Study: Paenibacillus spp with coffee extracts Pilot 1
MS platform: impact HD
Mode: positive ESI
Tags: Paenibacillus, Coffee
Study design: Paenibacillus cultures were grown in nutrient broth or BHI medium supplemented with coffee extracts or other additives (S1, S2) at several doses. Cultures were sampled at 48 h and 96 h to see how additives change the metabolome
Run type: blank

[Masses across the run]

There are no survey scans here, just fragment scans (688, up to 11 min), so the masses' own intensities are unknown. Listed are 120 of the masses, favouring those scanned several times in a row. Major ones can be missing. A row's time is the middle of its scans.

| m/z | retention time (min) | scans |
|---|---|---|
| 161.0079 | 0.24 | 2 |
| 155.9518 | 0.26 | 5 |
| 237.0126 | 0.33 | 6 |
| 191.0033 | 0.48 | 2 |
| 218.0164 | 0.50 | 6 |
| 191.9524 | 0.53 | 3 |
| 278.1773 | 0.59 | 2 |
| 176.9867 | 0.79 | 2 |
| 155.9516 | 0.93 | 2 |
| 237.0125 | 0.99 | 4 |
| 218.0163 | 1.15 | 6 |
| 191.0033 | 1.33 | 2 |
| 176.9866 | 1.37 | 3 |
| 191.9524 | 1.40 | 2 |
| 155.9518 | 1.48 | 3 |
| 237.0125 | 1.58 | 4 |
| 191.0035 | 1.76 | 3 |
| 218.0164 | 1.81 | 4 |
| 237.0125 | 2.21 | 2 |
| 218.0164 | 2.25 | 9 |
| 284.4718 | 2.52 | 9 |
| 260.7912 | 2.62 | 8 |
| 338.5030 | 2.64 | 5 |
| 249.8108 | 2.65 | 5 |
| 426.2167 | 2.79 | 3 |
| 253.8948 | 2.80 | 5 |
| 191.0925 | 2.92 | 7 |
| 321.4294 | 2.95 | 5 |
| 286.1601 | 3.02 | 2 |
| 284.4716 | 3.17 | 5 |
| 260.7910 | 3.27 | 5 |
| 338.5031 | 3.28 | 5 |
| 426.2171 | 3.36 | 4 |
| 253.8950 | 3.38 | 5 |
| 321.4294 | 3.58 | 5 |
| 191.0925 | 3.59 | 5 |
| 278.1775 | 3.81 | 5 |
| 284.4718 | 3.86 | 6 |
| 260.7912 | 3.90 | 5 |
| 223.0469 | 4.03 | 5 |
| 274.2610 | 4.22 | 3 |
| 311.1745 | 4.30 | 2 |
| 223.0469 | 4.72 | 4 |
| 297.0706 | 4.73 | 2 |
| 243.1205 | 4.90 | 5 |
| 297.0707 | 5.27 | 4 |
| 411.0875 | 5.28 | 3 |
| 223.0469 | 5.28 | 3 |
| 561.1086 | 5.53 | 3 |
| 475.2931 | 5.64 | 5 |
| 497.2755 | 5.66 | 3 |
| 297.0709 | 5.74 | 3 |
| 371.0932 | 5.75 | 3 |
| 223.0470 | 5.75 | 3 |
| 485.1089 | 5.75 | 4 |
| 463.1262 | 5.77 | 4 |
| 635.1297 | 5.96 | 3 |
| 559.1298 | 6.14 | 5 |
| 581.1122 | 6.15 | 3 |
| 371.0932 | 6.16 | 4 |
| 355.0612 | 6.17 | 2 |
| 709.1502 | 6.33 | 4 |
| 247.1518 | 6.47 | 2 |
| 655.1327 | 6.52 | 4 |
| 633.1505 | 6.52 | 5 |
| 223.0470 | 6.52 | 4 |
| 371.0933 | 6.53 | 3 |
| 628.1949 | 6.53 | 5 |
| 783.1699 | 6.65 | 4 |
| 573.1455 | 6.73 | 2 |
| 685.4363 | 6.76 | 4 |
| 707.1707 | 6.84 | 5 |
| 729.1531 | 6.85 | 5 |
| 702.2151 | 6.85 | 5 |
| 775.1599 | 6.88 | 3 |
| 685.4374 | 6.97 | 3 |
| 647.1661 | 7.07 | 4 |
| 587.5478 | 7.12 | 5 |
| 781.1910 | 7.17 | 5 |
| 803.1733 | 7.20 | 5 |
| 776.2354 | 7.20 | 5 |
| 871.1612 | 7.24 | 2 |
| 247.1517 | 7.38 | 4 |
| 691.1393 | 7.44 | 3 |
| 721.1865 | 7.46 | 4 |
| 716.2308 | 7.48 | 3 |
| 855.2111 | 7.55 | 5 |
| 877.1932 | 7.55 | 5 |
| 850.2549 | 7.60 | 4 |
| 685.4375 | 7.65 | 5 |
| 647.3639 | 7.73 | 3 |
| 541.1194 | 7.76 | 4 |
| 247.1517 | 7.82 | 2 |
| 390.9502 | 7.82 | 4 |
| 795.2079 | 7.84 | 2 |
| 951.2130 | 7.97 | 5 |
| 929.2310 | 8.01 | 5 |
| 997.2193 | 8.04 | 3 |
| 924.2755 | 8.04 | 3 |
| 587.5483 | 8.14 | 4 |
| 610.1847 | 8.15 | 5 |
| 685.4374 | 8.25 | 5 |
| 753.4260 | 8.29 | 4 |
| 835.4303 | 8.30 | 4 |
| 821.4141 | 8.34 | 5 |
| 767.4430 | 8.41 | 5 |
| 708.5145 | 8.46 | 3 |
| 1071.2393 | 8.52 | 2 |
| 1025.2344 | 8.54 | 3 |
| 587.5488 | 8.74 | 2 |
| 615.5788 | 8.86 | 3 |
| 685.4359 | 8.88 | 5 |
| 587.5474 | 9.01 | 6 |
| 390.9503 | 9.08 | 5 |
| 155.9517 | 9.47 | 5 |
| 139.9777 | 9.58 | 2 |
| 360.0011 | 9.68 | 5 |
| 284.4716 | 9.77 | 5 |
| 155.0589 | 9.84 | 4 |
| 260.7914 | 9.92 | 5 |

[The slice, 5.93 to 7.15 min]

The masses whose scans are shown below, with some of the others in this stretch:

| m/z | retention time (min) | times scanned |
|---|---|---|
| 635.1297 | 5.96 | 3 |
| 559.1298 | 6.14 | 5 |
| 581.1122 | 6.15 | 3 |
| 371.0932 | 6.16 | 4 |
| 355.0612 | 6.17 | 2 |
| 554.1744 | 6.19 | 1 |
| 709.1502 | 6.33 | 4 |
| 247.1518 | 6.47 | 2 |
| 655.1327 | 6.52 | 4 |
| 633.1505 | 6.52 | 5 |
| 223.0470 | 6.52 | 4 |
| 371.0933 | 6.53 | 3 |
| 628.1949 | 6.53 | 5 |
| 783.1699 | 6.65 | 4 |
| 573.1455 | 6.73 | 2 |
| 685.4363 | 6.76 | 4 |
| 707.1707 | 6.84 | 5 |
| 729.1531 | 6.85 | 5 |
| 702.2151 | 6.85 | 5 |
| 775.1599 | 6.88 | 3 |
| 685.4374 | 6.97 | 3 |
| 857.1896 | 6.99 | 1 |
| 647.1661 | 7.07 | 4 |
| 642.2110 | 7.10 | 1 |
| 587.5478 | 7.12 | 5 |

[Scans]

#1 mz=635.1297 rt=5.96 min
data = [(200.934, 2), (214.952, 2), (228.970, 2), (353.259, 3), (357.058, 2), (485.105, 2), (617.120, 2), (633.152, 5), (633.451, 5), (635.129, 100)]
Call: Likely inorganic or metal-containing ion. A better scan would help confirm this. Estimated probability 0.78.

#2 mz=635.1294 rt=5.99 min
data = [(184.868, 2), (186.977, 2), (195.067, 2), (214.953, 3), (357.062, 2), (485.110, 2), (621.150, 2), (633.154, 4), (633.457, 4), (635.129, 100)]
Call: Likely inorganic or metal-containing ion. A better scan would help confirm this. Estimated probability 0.78.

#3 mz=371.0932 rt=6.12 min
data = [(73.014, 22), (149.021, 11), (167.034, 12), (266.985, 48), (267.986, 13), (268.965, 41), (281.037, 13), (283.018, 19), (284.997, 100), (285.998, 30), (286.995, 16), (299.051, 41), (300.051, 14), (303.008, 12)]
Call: Likely iron adduct ion: FeC14H23N2O6+. A better scan would help confirm this. Estimated probability 0.62.

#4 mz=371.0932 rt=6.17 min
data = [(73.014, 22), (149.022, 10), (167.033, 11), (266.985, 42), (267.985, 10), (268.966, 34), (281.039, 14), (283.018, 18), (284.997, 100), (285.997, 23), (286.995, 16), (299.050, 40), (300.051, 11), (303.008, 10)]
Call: Likely iron adduct ion: FeC14H23N2O6+. A better scan would help confirm this. Estimated probability 0.62.

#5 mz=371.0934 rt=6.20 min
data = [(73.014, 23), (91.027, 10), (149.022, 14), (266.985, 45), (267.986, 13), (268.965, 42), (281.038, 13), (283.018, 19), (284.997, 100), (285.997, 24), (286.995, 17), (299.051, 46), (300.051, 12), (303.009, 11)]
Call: Likely iron adduct ion: FeC14H23N2O6+. A better scan would help confirm this. Estimated probability 0.62.

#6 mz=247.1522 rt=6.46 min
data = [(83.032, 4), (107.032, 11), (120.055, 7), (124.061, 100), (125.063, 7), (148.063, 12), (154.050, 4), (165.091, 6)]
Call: No annotation.

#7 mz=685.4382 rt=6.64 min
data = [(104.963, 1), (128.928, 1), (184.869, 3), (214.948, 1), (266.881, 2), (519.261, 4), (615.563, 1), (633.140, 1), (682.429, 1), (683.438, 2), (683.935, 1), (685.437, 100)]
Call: Best ion formula, uncertain: C42H63NaO4P+. This ion alone may not settle the call.

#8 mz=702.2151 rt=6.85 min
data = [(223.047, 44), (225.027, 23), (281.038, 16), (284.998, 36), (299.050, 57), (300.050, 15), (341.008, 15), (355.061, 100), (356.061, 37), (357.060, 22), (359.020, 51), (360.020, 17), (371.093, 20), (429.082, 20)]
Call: Ranked ion formulas (unconfirmed): C32H36N3O15+ 0.09.

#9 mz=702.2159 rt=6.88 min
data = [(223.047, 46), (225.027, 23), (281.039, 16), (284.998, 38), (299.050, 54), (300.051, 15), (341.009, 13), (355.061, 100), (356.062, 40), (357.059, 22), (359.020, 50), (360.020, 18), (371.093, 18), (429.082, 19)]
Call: Ranked ion formulas (unconfirmed): C32H36N3O15+ 0.08.

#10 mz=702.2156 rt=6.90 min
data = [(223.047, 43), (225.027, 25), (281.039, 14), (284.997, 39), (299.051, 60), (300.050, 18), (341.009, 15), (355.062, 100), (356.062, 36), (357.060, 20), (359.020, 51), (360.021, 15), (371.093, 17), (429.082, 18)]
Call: Ranked ion formulas (unconfirmed): C32H36N3O15+ 0.10.

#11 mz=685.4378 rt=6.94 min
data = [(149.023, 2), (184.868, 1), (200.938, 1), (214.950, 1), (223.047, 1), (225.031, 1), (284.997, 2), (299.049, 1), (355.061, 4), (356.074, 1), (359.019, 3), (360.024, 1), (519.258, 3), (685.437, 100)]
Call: Best ion formula, uncertain: C42H63NaO4P+. This ion alone may not settle the call.

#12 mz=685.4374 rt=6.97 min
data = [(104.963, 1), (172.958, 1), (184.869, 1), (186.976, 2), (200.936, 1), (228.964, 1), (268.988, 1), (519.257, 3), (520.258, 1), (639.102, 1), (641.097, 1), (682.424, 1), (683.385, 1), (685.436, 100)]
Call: Ion formula C42H63NaO4P+; adduct and structure open. This ion alone may not settle the call.

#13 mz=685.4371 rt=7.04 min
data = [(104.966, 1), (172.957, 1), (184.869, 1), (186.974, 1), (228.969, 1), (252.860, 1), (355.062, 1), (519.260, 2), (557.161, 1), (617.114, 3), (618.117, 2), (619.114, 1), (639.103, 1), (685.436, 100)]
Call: Ion formula C42H63NaO4P+; adduct and structure open. This ion alone may not settle the call.

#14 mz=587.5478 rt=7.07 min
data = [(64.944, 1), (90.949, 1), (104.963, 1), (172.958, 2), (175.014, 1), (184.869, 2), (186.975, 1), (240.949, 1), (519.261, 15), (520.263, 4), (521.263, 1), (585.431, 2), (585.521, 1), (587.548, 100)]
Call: Likely inorganic or metal-containing ion. A better scan would help confirm this. Estimated probability 0.78.

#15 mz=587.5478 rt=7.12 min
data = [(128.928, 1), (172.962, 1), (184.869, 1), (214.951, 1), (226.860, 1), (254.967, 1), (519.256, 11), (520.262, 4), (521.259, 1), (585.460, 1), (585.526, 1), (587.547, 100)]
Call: Likely inorganic or metal-containing ion. A better scan would help confirm this. Estimated probability 0.78.

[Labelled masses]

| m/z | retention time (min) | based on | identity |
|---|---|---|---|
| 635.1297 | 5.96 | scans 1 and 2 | probably an inorganic or metal-containing ion |
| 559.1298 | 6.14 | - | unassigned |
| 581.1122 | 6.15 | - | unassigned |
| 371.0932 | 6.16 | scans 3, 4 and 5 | probably an iron adduct ion |
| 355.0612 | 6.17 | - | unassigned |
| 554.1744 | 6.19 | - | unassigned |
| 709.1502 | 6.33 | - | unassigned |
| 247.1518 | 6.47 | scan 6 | unassigned |
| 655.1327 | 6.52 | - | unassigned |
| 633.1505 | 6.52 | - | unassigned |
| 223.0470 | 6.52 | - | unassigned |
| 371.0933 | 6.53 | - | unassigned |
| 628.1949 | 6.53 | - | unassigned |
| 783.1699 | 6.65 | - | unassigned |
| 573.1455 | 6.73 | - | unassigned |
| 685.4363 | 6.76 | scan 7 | tentatively C42H63NaO4P+ |
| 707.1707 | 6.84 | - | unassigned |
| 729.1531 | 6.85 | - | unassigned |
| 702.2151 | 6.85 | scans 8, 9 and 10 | unassigned |
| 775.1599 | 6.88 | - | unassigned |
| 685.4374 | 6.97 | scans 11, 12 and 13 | tentatively C42H63NaO4P+ |
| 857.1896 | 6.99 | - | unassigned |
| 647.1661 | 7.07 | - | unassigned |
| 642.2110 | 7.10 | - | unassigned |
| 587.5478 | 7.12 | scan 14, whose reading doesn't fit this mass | unassigned |